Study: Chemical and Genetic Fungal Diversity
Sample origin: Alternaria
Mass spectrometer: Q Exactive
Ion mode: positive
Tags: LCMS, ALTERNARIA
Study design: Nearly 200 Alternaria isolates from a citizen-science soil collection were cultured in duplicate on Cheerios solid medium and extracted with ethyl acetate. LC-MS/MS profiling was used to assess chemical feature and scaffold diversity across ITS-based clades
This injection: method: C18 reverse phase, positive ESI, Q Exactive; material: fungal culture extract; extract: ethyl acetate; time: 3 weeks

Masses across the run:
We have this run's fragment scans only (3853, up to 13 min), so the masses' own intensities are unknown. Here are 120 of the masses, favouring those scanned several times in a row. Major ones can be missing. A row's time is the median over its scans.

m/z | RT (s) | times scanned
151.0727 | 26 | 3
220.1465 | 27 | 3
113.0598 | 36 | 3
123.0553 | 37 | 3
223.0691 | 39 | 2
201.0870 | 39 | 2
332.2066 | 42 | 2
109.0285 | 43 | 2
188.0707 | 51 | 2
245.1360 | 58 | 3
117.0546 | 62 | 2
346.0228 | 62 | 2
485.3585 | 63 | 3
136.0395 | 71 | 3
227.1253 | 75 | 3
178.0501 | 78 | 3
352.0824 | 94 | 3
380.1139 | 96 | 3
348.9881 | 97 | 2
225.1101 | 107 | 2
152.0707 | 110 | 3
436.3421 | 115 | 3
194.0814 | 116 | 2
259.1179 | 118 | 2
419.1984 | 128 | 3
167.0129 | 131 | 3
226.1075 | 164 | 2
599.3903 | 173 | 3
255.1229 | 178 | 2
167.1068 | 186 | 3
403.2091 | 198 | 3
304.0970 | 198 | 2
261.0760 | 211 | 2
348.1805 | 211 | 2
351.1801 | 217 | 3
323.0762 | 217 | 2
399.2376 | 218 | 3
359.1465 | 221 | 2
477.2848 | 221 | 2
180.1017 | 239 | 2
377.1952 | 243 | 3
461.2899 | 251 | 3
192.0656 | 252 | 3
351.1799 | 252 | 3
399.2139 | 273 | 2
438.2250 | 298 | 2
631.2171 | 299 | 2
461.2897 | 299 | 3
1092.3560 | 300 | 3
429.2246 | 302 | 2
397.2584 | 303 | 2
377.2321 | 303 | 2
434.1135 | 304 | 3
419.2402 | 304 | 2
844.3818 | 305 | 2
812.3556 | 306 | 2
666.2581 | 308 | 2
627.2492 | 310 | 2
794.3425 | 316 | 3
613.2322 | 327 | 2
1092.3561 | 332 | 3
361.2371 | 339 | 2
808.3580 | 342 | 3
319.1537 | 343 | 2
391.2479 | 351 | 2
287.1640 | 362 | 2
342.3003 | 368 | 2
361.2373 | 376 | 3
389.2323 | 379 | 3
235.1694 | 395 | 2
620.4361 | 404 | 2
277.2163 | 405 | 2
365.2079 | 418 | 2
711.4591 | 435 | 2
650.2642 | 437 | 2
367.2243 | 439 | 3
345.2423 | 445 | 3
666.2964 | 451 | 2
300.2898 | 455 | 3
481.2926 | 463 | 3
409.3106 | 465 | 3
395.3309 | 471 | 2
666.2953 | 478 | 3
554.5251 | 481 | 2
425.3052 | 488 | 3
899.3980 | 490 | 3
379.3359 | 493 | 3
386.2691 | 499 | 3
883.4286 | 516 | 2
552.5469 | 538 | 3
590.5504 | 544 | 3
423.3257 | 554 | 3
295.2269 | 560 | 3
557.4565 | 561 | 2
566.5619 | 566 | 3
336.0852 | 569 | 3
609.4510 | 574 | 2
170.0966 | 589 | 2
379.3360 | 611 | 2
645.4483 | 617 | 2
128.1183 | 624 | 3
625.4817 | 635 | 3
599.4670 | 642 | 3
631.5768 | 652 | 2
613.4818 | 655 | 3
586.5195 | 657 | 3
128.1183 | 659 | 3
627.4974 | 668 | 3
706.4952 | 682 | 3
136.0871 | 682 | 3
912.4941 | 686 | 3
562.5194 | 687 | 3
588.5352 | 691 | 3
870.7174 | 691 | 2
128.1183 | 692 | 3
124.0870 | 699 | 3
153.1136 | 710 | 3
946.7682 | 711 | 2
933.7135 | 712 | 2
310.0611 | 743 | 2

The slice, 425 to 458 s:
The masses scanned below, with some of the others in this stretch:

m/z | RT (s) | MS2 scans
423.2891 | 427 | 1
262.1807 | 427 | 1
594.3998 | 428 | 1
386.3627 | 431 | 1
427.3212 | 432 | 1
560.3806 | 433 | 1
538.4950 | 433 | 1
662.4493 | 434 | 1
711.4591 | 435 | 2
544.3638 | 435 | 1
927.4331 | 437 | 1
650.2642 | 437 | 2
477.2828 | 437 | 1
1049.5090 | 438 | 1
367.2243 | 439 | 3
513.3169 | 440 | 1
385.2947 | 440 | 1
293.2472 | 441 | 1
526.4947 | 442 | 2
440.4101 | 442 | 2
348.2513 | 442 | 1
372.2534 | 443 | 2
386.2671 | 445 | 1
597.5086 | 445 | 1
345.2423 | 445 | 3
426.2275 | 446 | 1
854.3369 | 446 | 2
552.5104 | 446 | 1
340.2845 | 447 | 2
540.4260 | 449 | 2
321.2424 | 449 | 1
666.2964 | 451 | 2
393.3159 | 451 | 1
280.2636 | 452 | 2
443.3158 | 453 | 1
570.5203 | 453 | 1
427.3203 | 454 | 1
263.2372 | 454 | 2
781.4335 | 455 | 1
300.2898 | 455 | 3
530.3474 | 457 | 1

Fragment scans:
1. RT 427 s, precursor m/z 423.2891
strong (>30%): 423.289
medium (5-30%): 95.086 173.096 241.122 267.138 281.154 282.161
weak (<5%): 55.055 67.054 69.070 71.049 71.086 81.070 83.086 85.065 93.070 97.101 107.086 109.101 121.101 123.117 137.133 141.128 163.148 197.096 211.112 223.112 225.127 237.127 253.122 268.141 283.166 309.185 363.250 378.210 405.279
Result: Best ion formula, uncertain: C28H39O3+. (p = 0.77).
Assigned peaks: m/z 423.289 C28H39O3+ precursor | m/z 405.279 C28H37O2+ (H2O lost) | m/z 309.185 C21H25O2+ | m/z 282.161 C19H22O2+• | m/z 281.154 C19H21O2+ | m/z 267.138 C18H19O2+ | m/z 253.122 C17H17O2+ | m/z 241.122 C16H17O2+ | m/z 237.127 C17H17O+ | m/z 225.127 C16H17O+ | m/z 223.112 C16H15O+ | m/z 211.112 C15H15O+ | m/z 197.096 C14H13O+ | m/z 173.096 C12H13O+ | m/z 163.148 C12H19+ | m/z 141.128 C9H17O+ | m/z 137.133 C10H17+ | m/z 123.117 C9H15+ | m/z 109.101 C8H13+ | m/z 107.086 C8H11+ | m/z 97.101 C7H13+ | m/z 95.086 C7H11+ | m/z 93.070 C7H9+ | m/z 85.065 C5H9O+ | m/z 83.086 C6H11+ | m/z 81.070 C6H9+ | m/z 71.086 C5H11+ | m/z 71.049 C4H7O+ | m/z 69.070 C5H9+ | m/z 67.054 C5H7+ | m/z 55.055 C4H7+

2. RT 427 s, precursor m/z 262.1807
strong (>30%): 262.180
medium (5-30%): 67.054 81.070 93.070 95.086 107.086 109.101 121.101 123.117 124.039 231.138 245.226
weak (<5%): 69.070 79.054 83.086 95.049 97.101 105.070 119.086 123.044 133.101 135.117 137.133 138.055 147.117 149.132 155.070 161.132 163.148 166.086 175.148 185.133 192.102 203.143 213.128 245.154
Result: Ion formula C16H24NO2+; adduct and structure open. (p = 0.99).
Assigned peaks: m/z 262.180 C16H24NO2+ precursor | m/z 245.154 C16H21O2+ (NH3 lost) | m/z 231.138 C15H19O2+ (CH5N lost) | m/z 213.128 C15H17O+ | m/z 203.143 C14H19O+ (C2H5NO lost) | m/z 192.102 C11H14NO2+ (C5H10 lost) | m/z 185.133 C14H17+ (C2H7NO2 lost) | m/z 175.148 C13H19+ (C3H5NO2 lost) | m/z 166.086 C9H12NO2+ (C7H12 lost) | m/z 163.148 C12H19+ (C4H5NO2 lost) | m/z 161.132 C12H17+ | m/z 149.132 C11H17+ | m/z 147.117 C11H15+ | m/z 138.055 C7H8NO2+ | m/z 137.133 C10H17+ | m/z 135.117 C10H15+ | m/z 133.101 C10H13+ | m/z 124.039 C6H6NO2+ | m/z 123.117 C9H15+ | m/z 123.044 C7H7O2+ | m/z 119.086 C9H11+ | m/z 109.101 C8H13+ | m/z 107.086 C8H11+ | m/z 105.070 C8H9+ | m/z 97.101 C7H13+ | m/z 95.086 C7H11+ | m/z 95.049 C6H7O+ | m/z 93.070 C7H9+ | m/z 83.086 C6H11+ | m/z 81.070 C6H9+ | m/z 79.054 C6H7+ | m/z 69.070 C5H9+ | m/z 67.054 C5H7+

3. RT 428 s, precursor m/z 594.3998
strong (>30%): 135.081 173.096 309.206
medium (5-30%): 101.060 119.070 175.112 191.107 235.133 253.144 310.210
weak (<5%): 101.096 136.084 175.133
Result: C33H56NO8+; most likely C33H52O8 as [M+NH4]+. No structure assigned. (p = 0.99). Class: Benzene and substituted derivatives.
Candidates for C33H52O8 [M+NH4]+, with the chance of each: CCCCOCCOCC(O)COc1ccc(C(C)(C)c2ccc(OCC(O)COCCOCCCC)cc2)cc1 (in silico): 21% | something else: 79%
Assigned peaks: m/z 309.206 C18H29O4+ | m/z 253.144 C14H21O4+ | m/z 235.133 C14H19O3+ | m/z 191.107 C12H15O2+ | m/z 175.133 C9H19O3+ | m/z 175.112 C12H15O+ | m/z 173.096 C12H13O+ | m/z 135.081 C9H11O+ | m/z 119.070 C5H11O3+ | m/z 101.096 C6H13O+ | m/z 101.060 C5H9O2+

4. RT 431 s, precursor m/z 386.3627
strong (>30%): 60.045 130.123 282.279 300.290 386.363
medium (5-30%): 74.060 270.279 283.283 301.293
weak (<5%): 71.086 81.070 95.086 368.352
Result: Ion formula C23H48NO3+; adduct and structure open. (p = 0.96).
Assigned peaks: m/z 386.363 C23H48NO3+ precursor | m/z 368.352 C23H46NO2+ (H2O lost) | m/z 300.290 C18H38NO2+ (C5H10O lost) | m/z 282.279 C18H36NO+ | m/z 270.279 C17H36NO+ | m/z 130.123 C7H16NO+ | m/z 95.086 C7H11+ | m/z 81.070 C6H9+ | m/z 74.060 C3H8NO+ | m/z 71.086 C5H11+ | m/z 60.045 C2H6NO+

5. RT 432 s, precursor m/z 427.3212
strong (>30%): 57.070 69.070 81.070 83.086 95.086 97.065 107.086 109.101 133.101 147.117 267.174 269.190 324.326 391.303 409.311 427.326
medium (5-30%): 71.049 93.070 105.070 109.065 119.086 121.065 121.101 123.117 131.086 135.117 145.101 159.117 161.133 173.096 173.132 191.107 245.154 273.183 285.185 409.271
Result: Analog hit: Ergosterol peroxide | CC(C)C(C)C=CC(C)C1CCC2C1(C)CCC1C23C=CC2(CC(O)CCC12C)OO3 | [M+H]+ | delta -2.0157 | -H2. 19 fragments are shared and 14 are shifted. So [M+H]+ of C28H42O3. The formula is firmer than the structure.
Assigned peaks: m/z 427.326 C28H43O3+ precursor | m/z 409.311 C28H41O2+ (H2O lost) | m/z 269.190 C19H25O+ | m/z 267.174 C19H23O+ | m/z 191.107 C12H15O2+ | m/z 173.132 C13H17+ | m/z 173.096 C12H13O+ | m/z 161.133 C12H17+ | m/z 159.117 C12H15+ | m/z 147.117 C11H15+ | m/z 145.101 C11H13+ | m/z 135.117 C10H15+ | m/z 133.101 C10H13+ | m/z 131.086 C10H11+ | m/z 123.117 C9H15+ | m/z 121.065 C8H9O+ | m/z 119.086 C9H11+ | m/z 109.101 C8H13+ | m/z 107.086 C8H11+ | m/z 105.070 C8H9+ | m/z 95.086 C7H11+ | m/z 93.070 C7H9+ | m/z 83.086 C6H11+ | m/z 81.070 C6H9+ | m/z 69.070 C5H9+ | m/z 57.070 C4H9+

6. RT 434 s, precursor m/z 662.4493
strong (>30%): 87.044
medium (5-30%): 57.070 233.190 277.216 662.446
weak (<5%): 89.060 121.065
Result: C34H64NO11+; most likely C34H60O11 as [M+NH4]+. No structure assigned. (p = 0.97).
Candidates for C34H60O11 [M+NH4]+, with the chance of each: CCCCCCCCc1ccc(OCCOCCOCCOCCOCCOCCOCCOCCOCCOC(C)=O)cc1: 48% | CC(=O)OCCOCCOCCOCCOCCOCCOCCOCCOCCOc1ccc(C(C)(C)CC(C)(C)C)cc1 (in silico): 5% | something else: 47%
Assigned peaks: m/z 662.446 C34H64NO11+ precursor | m/z 277.216 C18H29O2+ | m/z 233.190 C16H25O+ | m/z 121.065 C8H9O+ | m/z 89.060 C4H9O2+ | m/z 87.044 C4H7O2+ | m/z 57.070 C4H9+

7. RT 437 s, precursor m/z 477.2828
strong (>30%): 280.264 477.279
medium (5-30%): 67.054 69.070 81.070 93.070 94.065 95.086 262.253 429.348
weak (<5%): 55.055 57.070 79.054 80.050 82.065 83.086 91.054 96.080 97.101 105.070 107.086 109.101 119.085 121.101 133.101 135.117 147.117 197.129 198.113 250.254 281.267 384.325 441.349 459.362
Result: Small ions: 135.117 C10H15+, 133.101 C10H13+, 119.085 C9H11+, 109.101 C8H13+, 107.086 C8H11+, 105.070 C8H9+, 97.101 C7H13+, 95.086 C7H11+, 94.065 C6H8N+, 93.070 C7H9+, 91.054 C7H7+, 83.086 C6H11+, 82.065 C5H8N+, 81.070 C6H9+, 80.050 C5H6N+, 79.054 C6H7+, 69.070 C5H9+, 67.054 C5H7+, 57.070 C4H9+.

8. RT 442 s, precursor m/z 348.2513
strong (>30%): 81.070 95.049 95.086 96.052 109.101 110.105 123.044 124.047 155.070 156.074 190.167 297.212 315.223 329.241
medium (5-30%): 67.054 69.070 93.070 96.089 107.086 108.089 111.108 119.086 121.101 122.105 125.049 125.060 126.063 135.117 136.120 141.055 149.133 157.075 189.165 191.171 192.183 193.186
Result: Ion formula C19H35NNaO3+; adduct and structure open. This ion alone may not settle the call. (p = 0.94).
Assigned peaks: m/z 155.070 C8H11O3+ | m/z 149.133 C11H17+ | m/z 141.055 C7H9O3+ | m/z 135.117 C10H15+ | m/z 125.060 C7H9O2+ | m/z 123.044 C7H7O2+ | m/z 119.086 C9H11+ | m/z 109.101 C8H13+ | m/z 107.086 C8H11+ | m/z 95.086 C7H11+ | m/z 95.049 C6H7O+ | m/z 93.070 C7H9+ | m/z 81.070 C6H9+ | m/z 69.070 C5H9+ | m/z 67.054 C5H7+

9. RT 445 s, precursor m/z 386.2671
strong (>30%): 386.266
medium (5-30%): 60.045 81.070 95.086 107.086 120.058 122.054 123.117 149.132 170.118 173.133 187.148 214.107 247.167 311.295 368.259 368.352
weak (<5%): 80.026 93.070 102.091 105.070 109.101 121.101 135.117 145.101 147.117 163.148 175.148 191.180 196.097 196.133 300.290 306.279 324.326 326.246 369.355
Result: Ion formula C22H37NNaO3+; adduct and structure open. This ion alone may not settle the call. (p = 0.94).
Assigned peaks: m/z 386.266 C22H37NNaO3+ precursor | m/z 326.246 C20H33NNaO+ (C2H4O2 lost) | m/z 306.279 C20H36NO+ (C2HNaO2 lost) | m/z 247.167 C14H24NaO2+ | m/z 196.133 C11H18NO2+ | m/z 196.097 C10H14NO3+ | m/z 191.180 C14H23+ | m/z 187.148 C14H19+ | m/z 175.148 C13H19+ | m/z 173.133 C13H17+ | m/z 170.118 C9H16NO2+ | m/z 163.148 C12H19+ | m/z 149.132 C11H17+ | m/z 147.117 C11H15+ | m/z 145.101 C11H13+ | m/z 135.117 C10H15+ | m/z 123.117 C9H15+ | m/z 120.058 C8H8O+• | m/z 109.101 C8H13+ | m/z 107.086 C8H11+ | m/z 105.070 C8H9+ | m/z 102.091 C5H12NO+ | m/z 95.086 C7H11+ | m/z 93.070 C7H9+ | m/z 81.070 C6H9+ | m/z 80.026 C5H4O+• | m/z 60.045 C2H6NO+

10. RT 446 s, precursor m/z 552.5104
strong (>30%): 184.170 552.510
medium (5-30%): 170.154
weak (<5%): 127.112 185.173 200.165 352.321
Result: C33H66N3O3+; most likely C33H65N3O3 as [M+H]+. No structure assigned. (p = 0.73).
Assigned peaks: m/z 552.510 C33H66N3O3+ precursor | m/z 352.321 C22H42NO2+ | m/z 200.165 C11H22NO2+ | m/z 184.170 C11H22NO+ | m/z 170.154 C10H20NO+ | m/z 127.112 C8H15O+

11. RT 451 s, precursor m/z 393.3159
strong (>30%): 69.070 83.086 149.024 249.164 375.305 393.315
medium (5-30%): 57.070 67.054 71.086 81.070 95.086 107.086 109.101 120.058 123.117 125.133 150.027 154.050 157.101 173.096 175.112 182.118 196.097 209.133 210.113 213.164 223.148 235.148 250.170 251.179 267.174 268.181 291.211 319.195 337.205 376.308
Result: Ion formula C28H41O+; adduct and structure open. (p = 0.97).
Assigned peaks: m/z 393.315 C28H41O+ precursor | m/z 375.305 C28H39+ (H2O lost) | m/z 291.211 C22H27+ | m/z 267.174 C19H23O+ | m/z 251.179 C19H23+ | m/z 249.164 C19H21+ | m/z 235.148 C18H19+ | m/z 223.148 C17H19+ | m/z 213.164 C16H21+ | m/z 209.133 C16H17+ | m/z 175.112 C12H15O+ | m/z 173.096 C12H13O+ | m/z 157.101 C12H13+ | m/z 125.133 C9H17+ | m/z 123.117 C9H15+ | m/z 109.101 C8H13+ | m/z 107.086 C8H11+ | m/z 95.086 C7H11+ | m/z 83.086 C6H11+ | m/z 81.070 C6H9+ | m/z 71.086 C5H11+ | m/z 69.070 C5H9+ | m/z 67.054 C5H7+ | m/z 57.070 C4H9+

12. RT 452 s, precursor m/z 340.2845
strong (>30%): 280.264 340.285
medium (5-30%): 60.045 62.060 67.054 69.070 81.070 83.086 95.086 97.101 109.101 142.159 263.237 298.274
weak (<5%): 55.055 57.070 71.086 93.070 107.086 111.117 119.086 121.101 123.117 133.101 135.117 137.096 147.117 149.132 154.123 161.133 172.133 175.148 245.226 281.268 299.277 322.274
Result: C20H38NO3+; most likely C20H37NO3 as [M+H]+. No structure assigned. (p = 0.80).
Assigned peaks: m/z 340.285 C20H38NO3+ precursor | m/z 322.274 C20H36NO2+ (H2O lost) | m/z 298.274 C18H36NO2+ (C2H2O lost) | m/z 280.264 C18H34NO+ (C2H4O2 lost) | m/z 263.237 C18H31O+ (C2H7NO2 lost) | m/z 245.226 C18H29+ | m/z 175.148 C13H19+ | m/z 172.133 C9H18NO2+ | m/z 161.133 C12H17+ | m/z 154.123 C9H16NO+ | m/z 149.132 C11H17+ | m/z 147.117 C11H15+ | m/z 142.159 C9H20N+ | m/z 137.096 C9H13O+ | m/z 135.117 C10H15+ | m/z 133.101 C10H13+ | m/z 123.117 C9H15+ | m/z 119.086 C9H11+ | m/z 111.117 C8H15+ | m/z 109.101 C8H13+ | m/z 107.086 C8H11+ | m/z 97.101 C7H13+ | m/z 95.086 C7H11+ | m/z 93.070 C7H9+ | m/z 83.086 C6H11+ | m/z 81.070 C6H9+ | m/z 71.086 C5H11+ | m/z 69.070 C5H9+ | m/z 67.054 C5H7+ | m/z 62.060 C2H8NO+ | m/z 60.045 C2H6NO+ | m/z 57.070 C4H9+ | m/z 55.055 C4H7+

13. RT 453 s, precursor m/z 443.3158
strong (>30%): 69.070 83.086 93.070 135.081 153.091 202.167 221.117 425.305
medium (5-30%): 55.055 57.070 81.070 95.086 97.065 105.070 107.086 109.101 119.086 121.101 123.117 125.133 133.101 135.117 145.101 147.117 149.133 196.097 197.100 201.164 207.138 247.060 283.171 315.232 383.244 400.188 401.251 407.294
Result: Best ion formula, uncertain: C28H43O4+. (p = 0.73).
Assigned peaks: m/z 425.305 C28H41O3+ (H2O lost) | m/z 407.294 C28H39O2+ (2 H2O lost) | m/z 315.232 C21H31O2+ | m/z 221.117 C13H17O3+ | m/z 207.138 C13H19O2+ | m/z 201.164 C15H21+ | m/z 153.091 C9H13O2+ | m/z 149.133 C11H17+ | m/z 147.117 C11H15+ | m/z 145.101 C11H13+ | m/z 135.117 C10H15+ | m/z 135.081 C9H11O+ | m/z 133.101 C10H13+ | m/z 125.133 C9H17+ | m/z 123.117 C9H15+ | m/z 119.086 C9H11+ | m/z 109.101 C8H13+ | m/z 107.086 C8H11+ | m/z 105.070 C8H9+ | m/z 97.065 C6H9O+ | m/z 95.086 C7H11+ | m/z 93.070 C7H9+ | m/z 83.086 C6H11+ | m/z 81.070 C6H9+ | m/z 69.070 C5H9+ | m/z 57.070 C4H9+ | m/z 55.055 C4H7+

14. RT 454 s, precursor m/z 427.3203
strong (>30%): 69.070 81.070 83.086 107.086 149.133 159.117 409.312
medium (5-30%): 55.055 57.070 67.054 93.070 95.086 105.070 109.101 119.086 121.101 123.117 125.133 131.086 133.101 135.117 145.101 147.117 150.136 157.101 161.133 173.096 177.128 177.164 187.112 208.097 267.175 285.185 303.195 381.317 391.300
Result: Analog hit: Ergosterol peroxide | CC(C)C(C)C=CC(C)C1CCC2C1(C)CCC1C23C=CC2(CC(O)CCC12C)OO3 | [M+H]+ | delta -2.0157 | -H2. 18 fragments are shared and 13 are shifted. That gives C28H42O3 ([M+H]+). Treat the relationship as a lead only.
Assigned peaks: m/z 409.312 C28H41O2+ (H2O lost) | m/z 391.300 C28H39O+ (2 H2O lost) | m/z 267.175 C19H23O+ | m/z 187.112 C13H15O+ | m/z 177.164 C13H21+ | m/z 173.096 C12H13O+ | m/z 161.133 C12H17+ | m/z 159.117 C12H15+ | m/z 157.101 C12H13+ | m/z 149.133 C11H17+ | m/z 147.117 C11H15+ | m/z 145.101 C11H13+ | m/z 135.117 C10H15+ | m/z 133.101 C10H13+ | m/z 131.086 C10H11+ | m/z 123.117 C9H15+ | m/z 119.086 C9H11+ | m/z 109.101 C8H13+ | m/z 107.086 C8H11+ | m/z 105.070 C8H9+ | m/z 95.086 C7H11+ | m/z 93.070 C7H9+ | m/z 83.086 C6H11+ | m/z 81.070 C6H9+ | m/z 69.070 C5H9+ | m/z 67.054 C5H7+ | m/z 57.070 C4H9+ | m/z 55.055 C4H7+

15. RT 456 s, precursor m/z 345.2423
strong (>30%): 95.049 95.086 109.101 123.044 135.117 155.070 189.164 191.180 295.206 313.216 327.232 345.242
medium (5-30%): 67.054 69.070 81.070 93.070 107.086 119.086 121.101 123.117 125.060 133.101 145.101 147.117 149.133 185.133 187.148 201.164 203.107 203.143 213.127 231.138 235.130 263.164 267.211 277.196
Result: Ion formula C22H33O3+; adduct and structure open. (p = 1.00). Class: Prenol lipids.
Assigned peaks: m/z 345.242 C22H33O3+ precursor | m/z 327.232 C22H31O2+ (H2O lost) | m/z 313.216 C21H29O2+ (CH4O lost) | m/z 295.206 C21H27O+ | m/z 277.196 C21H25+ | m/z 267.211 C20H27+ (C2H6O3 lost) | m/z 263.164 C16H23O3+ (C6H10 lost) | m/z 231.138 C15H19O2+ | m/z 213.127 C15H17O+ | m/z 203.143 C14H19O+ | m/z 203.107 C13H15O2+ | m/z 201.164 C15H21+ | m/z 191.180 C14H23+ | m/z 189.164 C14H21+ | m/z 187.148 C14H19+ | m/z 185.133 C14H17+ | m/z 155.070 C8H11O3+ | m/z 149.133 C11H17+ | m/z 147.117 C11H15+ | m/z 145.101 C11H13+ | m/z 135.117 C10H15+ | m/z 133.101 C10H13+ | m/z 125.060 C7H9O2+ | m/z 123.117 C9H15+ | m/z 123.044 C7H7O2+ | m/z 119.086 C9H11+ | m/z 109.101 C8H13+ | m/z 107.086 C8H11+ | m/z 95.086 C7H11+ | m/z 95.049 C6H7O+ | m/z 93.070 C7H9+ | m/z 81.070 C6H9+ | m/z 69.070 C5H9+ | m/z 67.054 C5H7+

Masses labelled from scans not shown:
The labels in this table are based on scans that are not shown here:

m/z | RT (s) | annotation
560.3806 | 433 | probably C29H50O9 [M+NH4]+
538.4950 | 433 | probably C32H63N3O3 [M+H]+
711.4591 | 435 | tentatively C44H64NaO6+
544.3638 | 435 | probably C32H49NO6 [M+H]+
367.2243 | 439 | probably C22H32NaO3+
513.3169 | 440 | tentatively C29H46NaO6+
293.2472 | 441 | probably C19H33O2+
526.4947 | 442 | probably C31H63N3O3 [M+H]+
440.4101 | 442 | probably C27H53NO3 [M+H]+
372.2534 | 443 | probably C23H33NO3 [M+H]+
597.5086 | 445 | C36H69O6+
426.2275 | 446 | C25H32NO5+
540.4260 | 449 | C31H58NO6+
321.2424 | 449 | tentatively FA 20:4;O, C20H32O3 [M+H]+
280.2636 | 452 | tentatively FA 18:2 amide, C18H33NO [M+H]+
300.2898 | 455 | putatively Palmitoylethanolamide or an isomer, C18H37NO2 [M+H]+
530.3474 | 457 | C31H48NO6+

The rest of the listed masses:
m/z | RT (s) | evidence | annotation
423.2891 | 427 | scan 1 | tentatively C28H39O3+
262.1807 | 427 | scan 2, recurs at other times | C16H24NO2+ (perhaps background, or a peak's tail)
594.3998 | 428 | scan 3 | probably C33H52O8 [M+NH4]+
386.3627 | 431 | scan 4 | C23H48NO3+
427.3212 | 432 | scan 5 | probably C28H42O3 [M+H]+
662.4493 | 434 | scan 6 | probably C34H60O11 [M+NH4]+
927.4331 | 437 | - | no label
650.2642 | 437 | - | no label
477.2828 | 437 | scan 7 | no label
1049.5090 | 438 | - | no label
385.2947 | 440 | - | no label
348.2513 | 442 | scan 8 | probably C19H35NNaO3+
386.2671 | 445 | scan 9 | probably C22H37NNaO3+
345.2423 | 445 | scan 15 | C22H33O3+
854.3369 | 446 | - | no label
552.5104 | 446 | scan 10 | probably C33H65N3O3 [M+H]+
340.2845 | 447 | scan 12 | probably C20H37NO3 [M+H]+
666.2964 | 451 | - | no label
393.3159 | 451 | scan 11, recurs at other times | C28H41O+ (perhaps background, or a peak's tail)
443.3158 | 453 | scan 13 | tentatively C28H43O4+
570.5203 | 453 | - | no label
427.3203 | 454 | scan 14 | probably C28H42O3 [M+H]+
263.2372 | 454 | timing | probably [M+H-NH3]+ of the molecule that gives 280.2636 (tentatively FA 18:2 amide)
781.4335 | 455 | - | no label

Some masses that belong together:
- At 452 s, 2 masses probably come from one molecule, tentatively FA 18:2 amide (C18H33NO): 280.2636 [M+H]+ and 263.2372 [M+H-NH3]+.